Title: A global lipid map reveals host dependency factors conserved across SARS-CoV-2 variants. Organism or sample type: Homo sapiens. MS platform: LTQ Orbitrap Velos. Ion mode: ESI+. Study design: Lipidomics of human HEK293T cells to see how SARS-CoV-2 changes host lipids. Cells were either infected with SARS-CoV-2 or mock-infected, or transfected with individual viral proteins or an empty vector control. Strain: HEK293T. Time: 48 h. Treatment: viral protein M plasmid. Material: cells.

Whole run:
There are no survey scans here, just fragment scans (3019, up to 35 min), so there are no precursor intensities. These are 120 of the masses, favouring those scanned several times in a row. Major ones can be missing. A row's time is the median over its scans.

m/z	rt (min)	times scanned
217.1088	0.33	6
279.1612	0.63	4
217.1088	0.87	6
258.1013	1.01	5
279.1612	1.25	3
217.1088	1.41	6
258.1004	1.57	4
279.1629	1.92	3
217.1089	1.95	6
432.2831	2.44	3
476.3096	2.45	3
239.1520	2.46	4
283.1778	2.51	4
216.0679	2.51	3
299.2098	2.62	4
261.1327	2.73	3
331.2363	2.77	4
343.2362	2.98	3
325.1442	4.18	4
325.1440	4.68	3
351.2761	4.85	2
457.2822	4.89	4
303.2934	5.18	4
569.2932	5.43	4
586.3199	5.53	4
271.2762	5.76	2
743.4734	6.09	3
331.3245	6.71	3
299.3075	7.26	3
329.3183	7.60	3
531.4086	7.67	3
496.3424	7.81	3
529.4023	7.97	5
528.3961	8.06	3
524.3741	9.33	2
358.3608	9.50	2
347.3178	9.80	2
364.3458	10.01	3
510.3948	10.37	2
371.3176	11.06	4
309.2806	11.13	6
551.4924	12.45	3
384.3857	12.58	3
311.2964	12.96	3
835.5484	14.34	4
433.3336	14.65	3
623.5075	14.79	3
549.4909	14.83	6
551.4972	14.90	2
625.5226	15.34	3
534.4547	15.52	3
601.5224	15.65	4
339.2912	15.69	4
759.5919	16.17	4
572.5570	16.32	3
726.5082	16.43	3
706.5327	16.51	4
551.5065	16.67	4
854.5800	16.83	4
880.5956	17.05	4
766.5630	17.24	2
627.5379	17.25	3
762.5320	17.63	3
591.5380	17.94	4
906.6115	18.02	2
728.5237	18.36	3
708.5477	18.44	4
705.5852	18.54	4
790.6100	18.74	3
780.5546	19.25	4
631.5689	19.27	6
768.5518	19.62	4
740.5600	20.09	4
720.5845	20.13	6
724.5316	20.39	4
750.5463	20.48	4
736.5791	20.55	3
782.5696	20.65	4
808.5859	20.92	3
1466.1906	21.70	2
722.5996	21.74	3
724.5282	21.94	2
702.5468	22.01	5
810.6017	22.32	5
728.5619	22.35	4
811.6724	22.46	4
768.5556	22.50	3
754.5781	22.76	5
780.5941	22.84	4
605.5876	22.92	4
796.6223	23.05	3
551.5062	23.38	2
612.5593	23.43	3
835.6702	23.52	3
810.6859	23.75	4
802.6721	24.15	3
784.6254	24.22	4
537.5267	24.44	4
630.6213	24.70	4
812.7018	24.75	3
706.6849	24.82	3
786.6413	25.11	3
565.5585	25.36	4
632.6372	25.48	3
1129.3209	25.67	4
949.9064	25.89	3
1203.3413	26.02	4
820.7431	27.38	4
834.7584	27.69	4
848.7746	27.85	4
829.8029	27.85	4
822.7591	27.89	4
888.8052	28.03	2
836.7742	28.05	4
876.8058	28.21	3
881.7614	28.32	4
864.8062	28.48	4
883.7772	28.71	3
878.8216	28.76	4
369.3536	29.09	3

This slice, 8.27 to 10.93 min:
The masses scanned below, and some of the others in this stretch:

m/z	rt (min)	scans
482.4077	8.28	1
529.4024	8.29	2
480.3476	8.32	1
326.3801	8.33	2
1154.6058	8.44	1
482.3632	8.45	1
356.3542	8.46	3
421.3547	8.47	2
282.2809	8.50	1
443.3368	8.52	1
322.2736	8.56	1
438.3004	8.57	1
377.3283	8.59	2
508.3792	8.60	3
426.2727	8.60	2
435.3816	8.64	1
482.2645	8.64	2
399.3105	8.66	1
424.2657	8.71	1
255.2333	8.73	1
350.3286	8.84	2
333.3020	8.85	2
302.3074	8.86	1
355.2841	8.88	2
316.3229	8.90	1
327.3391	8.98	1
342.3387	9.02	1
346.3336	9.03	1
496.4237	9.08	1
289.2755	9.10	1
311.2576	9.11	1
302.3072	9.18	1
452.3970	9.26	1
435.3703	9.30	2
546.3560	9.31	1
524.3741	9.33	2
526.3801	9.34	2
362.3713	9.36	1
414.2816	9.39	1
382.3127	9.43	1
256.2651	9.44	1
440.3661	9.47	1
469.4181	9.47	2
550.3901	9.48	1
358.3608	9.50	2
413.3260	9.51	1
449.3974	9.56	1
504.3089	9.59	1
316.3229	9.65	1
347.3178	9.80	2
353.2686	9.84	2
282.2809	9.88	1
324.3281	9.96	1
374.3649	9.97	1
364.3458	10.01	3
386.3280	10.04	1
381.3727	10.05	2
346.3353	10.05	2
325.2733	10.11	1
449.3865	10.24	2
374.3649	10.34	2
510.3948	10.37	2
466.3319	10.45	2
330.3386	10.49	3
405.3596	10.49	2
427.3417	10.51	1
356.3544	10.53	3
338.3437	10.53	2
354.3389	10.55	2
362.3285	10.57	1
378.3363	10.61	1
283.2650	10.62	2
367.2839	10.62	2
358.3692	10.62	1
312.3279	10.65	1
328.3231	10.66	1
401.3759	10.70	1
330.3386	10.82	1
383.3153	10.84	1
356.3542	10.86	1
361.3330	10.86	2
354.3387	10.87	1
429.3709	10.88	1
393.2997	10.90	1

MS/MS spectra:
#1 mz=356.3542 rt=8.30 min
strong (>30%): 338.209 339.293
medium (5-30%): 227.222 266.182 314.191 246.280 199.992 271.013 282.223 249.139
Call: Tentative composition C22H46NO2+. Much of the strong signal is not assigned to this ion.

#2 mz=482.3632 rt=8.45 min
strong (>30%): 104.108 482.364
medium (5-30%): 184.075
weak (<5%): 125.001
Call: Probably LPC O-16:0, C24H52NO6P, as [M+H]+.
Fragment ions: 104.108 C5H14NO+; 184.075 C5H15NO4P+; 482.364 C24H53NO6P+ precursor

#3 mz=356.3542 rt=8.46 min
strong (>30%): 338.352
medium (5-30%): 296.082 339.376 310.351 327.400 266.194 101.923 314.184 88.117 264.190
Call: Tentative composition C22H46NO2+. Much of the strong signal is not assigned to this ion.

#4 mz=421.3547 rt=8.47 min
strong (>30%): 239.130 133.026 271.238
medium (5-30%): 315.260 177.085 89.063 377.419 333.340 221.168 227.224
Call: The ion is C23H49O6+. A better scan would help confirm this. Much of the strong signal is not assigned to this ion.

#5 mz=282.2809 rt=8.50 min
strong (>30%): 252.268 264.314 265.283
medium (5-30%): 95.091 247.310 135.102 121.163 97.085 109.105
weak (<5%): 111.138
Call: Tentative composition C18H36NO+. A better scan would help confirm this. Much of the strong signal is not assigned to this ion.

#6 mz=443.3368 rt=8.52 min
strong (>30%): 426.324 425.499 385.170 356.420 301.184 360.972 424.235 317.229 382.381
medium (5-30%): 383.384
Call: Unassigned.

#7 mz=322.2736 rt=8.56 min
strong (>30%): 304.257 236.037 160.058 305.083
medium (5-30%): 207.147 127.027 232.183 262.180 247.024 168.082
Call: The ion is C18H37NNaO2+. Another ion of the same compound would help confirm this. Much of the strong signal is not assigned to this ion.

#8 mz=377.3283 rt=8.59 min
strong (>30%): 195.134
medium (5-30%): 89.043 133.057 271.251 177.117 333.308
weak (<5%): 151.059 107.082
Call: The ion is C21H45O5+. A better scan would help confirm this. Much of the strong signal is not assigned to this ion.

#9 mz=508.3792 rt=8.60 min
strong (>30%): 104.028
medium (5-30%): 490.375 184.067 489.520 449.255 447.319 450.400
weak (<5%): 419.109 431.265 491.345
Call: Tentative composition C26H55NO6P+. A better scan would help confirm this. Much of the strong signal is not assigned to this ion.

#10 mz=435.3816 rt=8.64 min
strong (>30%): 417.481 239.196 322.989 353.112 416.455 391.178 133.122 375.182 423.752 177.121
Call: No confident match or formula.

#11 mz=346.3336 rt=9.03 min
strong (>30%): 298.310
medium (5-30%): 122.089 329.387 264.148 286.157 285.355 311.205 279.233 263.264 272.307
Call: Tentative composition C20H44NO3+.

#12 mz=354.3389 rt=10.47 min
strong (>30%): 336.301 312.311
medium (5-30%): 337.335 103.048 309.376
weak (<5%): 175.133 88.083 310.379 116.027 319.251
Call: The ion is C22H44NO2+. A better scan would help confirm this.

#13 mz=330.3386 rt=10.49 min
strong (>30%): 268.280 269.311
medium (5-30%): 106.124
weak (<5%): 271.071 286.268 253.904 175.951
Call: Tentative composition C20H44NO2+. Much of the strong signal is not assigned to this ion.

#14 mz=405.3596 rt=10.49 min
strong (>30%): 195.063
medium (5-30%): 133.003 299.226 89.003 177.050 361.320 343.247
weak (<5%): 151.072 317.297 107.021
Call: The ion is C23H49O5+. A better scan would help confirm this. Much of the strong signal is not assigned to this ion.

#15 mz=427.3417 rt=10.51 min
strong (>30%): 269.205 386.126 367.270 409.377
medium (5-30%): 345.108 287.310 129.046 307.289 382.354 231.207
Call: The ion is C23H48NaO5+. Another ion of the same compound would help confirm this. Much of the strong signal is not assigned to this ion.

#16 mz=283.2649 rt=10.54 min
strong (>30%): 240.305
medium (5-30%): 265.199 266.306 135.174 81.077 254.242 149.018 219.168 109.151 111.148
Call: Tentative composition C18H35O2+. A better scan would help confirm this. Much of the strong signal is not assigned to this ion.

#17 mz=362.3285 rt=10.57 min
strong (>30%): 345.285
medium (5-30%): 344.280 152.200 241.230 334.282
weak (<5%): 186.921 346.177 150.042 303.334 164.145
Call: Tentative composition C20H44NO4+. A better scan would help confirm this.

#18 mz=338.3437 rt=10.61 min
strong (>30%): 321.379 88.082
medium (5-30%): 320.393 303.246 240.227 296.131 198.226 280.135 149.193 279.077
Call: Tentative composition C22H44NO+. A better scan would help confirm this. Much of the strong signal is not assigned to this ion.

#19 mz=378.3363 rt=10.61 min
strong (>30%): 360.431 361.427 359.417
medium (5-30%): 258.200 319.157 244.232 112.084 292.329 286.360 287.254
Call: Tentative composition C22H45NNaO2+. Another ion of the same compound would help confirm this. Much of the strong signal is not assigned to this ion.

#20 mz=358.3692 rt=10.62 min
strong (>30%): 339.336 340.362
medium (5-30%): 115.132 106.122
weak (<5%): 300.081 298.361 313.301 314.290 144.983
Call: Tentative composition C22H48NO2+.

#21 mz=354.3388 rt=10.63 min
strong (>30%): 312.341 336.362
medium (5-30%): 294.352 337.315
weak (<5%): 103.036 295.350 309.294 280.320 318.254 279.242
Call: Tentative composition C22H44NO2+. A better scan would help confirm this. Much of the strong signal is not assigned to this ion.

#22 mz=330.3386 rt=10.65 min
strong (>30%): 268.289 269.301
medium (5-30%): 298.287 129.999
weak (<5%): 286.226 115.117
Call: Tentative composition C20H44NO2+. Much of the strong signal is not assigned to this ion.

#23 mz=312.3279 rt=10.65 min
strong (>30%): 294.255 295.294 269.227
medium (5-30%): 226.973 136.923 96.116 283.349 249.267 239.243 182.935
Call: Tentative composition C20H42NO+. A better scan would help confirm this. Much of the strong signal is not assigned to this ion.

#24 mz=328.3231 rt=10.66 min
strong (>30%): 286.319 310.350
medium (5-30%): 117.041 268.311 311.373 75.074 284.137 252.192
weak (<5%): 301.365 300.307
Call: Tentative composition C20H42NO2+. Much of the strong signal is not assigned to this ion.

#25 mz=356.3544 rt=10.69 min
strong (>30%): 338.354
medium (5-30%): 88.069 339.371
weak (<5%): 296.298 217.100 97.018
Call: Tentative composition C22H46NO2+. Much of the strong signal is not assigned to this ion.

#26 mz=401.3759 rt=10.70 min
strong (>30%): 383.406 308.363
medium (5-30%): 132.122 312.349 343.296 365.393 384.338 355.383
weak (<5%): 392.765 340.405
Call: Tentative composition C23H49N2O3+. A better scan would help confirm this.

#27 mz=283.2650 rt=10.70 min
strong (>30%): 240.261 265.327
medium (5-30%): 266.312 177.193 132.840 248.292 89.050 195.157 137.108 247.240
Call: Tentative composition C18H35O2+. A better scan would help confirm this. Much of the strong signal is not assigned to this ion.

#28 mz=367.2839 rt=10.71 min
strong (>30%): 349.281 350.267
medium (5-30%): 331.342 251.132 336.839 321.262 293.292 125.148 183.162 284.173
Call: Tentative composition C20H40NaO4+. Another ion of the same compound would help confirm this. Much of the strong signal is not assigned to this ion.

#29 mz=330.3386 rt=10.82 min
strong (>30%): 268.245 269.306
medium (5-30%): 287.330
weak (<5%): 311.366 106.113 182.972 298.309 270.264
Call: The ion is C20H44NO2+. A better scan would help confirm this. Much of the strong signal is not assigned to this ion.

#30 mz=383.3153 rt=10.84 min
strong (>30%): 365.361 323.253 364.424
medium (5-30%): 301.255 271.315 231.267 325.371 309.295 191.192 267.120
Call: The ion is C21H44NaO4+. Another ion of the same compound would help confirm this. Much of the strong signal is not assigned to this ion.

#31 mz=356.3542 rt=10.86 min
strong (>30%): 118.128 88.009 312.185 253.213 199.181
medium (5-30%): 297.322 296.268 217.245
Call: Tentative composition C22H46NO2+.

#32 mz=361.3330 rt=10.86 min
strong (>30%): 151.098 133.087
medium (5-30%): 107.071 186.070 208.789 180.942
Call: [M+H]+ of C21H44O4; a weak lead is 2-[2-(2-pentadecoxyethoxy)ethoxy]ethanol, CCCCCCCCCCCCCCCOCCOCCOCCO or something close to it. Class: Organooxygen compounds.
Fragment ions: 107.071 C4H11O3+; 151.098 C6H15O4+
Structure candidates for C21H44O4 [M+H]+, most likely first: 2-[2-(2-pentadecoxyethoxy)ethoxy]ethanol, CCCCCCCCCCCCCCCOCCOCCOCCO 31%; other 69%

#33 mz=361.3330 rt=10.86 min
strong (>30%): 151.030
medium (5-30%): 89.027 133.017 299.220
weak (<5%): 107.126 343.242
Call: The ion is C21H45O4+. A better scan would help confirm this. Much of the strong signal is not assigned to this ion.

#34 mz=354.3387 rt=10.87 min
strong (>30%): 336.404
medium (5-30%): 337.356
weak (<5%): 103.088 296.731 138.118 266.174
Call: Tentative composition C22H44NO2+. A better scan would help confirm this. Much of the strong signal is not assigned to this ion.

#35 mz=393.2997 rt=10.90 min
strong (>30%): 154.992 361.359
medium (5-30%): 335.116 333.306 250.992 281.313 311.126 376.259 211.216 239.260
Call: Tentative composition C22H42NaO4+. Another ion of the same compound would help confirm this.

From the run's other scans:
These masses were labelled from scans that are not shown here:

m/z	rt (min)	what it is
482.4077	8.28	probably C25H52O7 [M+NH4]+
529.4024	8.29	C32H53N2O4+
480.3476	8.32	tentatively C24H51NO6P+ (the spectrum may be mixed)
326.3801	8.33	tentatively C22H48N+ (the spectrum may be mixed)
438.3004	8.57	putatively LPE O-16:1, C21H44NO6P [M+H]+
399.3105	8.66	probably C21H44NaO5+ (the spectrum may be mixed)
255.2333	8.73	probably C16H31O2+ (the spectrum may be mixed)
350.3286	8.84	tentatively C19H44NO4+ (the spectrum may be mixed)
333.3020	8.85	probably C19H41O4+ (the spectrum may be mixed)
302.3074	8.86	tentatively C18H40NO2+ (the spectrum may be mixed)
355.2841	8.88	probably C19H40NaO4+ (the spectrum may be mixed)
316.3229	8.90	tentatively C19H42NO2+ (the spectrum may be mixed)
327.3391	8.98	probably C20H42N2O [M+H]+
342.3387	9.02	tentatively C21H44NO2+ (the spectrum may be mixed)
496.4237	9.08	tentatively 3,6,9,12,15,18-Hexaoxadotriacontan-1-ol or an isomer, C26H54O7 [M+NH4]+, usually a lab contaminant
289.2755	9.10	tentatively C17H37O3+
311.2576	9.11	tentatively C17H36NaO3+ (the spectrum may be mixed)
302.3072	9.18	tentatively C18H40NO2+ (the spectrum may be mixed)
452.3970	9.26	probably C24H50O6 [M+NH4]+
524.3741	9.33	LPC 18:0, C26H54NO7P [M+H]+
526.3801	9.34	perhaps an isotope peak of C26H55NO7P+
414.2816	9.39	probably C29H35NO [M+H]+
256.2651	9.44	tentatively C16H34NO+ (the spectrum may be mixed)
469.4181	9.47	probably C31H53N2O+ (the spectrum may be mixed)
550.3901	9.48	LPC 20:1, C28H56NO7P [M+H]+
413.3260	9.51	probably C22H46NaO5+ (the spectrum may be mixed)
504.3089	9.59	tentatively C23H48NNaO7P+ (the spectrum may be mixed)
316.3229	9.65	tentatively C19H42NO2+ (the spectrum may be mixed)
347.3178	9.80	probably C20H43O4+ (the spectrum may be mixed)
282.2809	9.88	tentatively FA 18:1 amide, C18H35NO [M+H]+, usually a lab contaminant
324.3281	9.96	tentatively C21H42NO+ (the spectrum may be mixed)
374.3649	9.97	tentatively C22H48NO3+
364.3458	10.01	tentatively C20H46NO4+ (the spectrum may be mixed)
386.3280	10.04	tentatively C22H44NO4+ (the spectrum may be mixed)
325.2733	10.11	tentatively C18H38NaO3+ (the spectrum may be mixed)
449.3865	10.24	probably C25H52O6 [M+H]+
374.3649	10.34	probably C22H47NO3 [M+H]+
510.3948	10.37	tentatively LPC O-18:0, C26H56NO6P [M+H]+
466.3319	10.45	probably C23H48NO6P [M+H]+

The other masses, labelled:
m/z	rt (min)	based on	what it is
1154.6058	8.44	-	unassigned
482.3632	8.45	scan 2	likely LPC O-16:0, C24H52NO6P [M+H]+
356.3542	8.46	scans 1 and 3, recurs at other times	tentatively C22H46NO2+ (the spectrum may be mixed) (perhaps background, or a peak's tail)
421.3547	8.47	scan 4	probably C23H49O6+ (the spectrum may be mixed)
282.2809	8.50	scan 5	tentatively C18H36NO+ (the spectrum may be mixed)
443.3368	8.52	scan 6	unassigned
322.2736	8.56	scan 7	probably C18H37NNaO2+ (the spectrum may be mixed)
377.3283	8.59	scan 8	probably C21H45O5+ (the spectrum may be mixed)
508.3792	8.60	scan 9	tentatively C26H55NO6P+ (the spectrum may be mixed)
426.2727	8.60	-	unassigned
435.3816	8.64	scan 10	unassigned
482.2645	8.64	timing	probably [M+2Na-H]+ of the molecule that gives 438.3004 (putatively LPE O-16:1)
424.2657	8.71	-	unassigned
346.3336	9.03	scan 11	tentatively C20H44NO3+
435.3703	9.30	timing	probably [M+H]+ of the molecule that gives 452.3970 (C24H50O6)
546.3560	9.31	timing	probably [M+Na]+ of the molecule that gives 524.3741 (LPC 18:0)
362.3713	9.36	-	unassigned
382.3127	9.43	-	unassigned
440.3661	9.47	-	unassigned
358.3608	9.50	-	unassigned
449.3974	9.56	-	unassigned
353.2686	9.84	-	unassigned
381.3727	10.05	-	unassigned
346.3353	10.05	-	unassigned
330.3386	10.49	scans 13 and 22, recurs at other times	tentatively C20H44NO2+ (the spectrum may be mixed) (perhaps background, or a peak's tail)
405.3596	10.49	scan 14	probably C23H49O5+ (the spectrum may be mixed)
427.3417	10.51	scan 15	probably C23H48NaO5+ (the spectrum may be mixed)
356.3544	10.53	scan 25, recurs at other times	tentatively C22H46NO2+ (the spectrum may be mixed) (perhaps background, or a peak's tail)
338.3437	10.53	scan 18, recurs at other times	tentatively C22H44NO+ (the spectrum may be mixed) (perhaps background, or a peak's tail)
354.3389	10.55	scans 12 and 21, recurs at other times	probably C22H44NO2+ (perhaps background, or a peak's tail)
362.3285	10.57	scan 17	tentatively C20H44NO4+
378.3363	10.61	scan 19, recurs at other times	tentatively C22H45NNaO2+ (the spectrum may be mixed) (perhaps background, or a peak's tail)
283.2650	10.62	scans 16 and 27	tentatively C18H35O2+ (the spectrum may be mixed)
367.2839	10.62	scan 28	tentatively C20H40NaO4+ (the spectrum may be mixed)
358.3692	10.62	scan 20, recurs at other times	tentatively C22H48NO2+ (perhaps background, or a peak's tail)
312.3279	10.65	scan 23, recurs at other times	tentatively C20H42NO+ (the spectrum may be mixed) (perhaps background, or a peak's tail)
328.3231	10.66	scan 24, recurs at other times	tentatively C20H42NO2+ (the spectrum may be mixed) (perhaps background, or a peak's tail)
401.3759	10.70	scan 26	tentatively C23H49N2O3+
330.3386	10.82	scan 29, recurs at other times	probably C20H44NO2+ (the spectrum may be mixed) (perhaps background, or a peak's tail)
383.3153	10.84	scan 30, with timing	probably [M+Na]+ of the molecule that gives 361.3330 (tentatively 2-[2-(2-pentadecoxyethoxy)ethoxy]ethanol or an isomer), usually a lab contaminant
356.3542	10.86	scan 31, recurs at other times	tentatively C22H46NO2+ (perhaps background, or a peak's tail)
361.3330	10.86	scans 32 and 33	tentatively 2-[2-(2-pentadecoxyethoxy)ethoxy]ethanol or an isomer, C21H44O4 [M+H]+, usually a lab contaminant
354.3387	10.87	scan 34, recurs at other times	tentatively C22H44NO2+ (the spectrum may be mixed) (perhaps background, or a peak's tail)
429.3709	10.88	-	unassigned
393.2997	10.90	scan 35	tentatively C22H42NaO4+

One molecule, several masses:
- At 8.57 min, 2 masses probably come from one molecule, putatively LPE O-16:1 (C21H44NO6P): 438.3004 [M+H]+ and 482.2645 [M+2Na-H]+.
- At 9.26 min, 2 masses probably come from one molecule, C24H50O6: 452.3970 [M+NH4]+ and 435.3703 [M+H]+.
- At 9.33 min, 2 masses probably come from one molecule, LPC 18:0 (C26H54NO7P): 524.3741 [M+H]+ and 546.3560 [M+Na]+.
- At 10.86 min, 2 masses probably come from one molecule, tentatively 2-[2-(2-pentadecoxyethoxy)ethoxy]ethanol or an isomer (C21H44O4), usually a lab contaminant: 361.3330 [M+H]+ and 383.3153 [M+Na]+.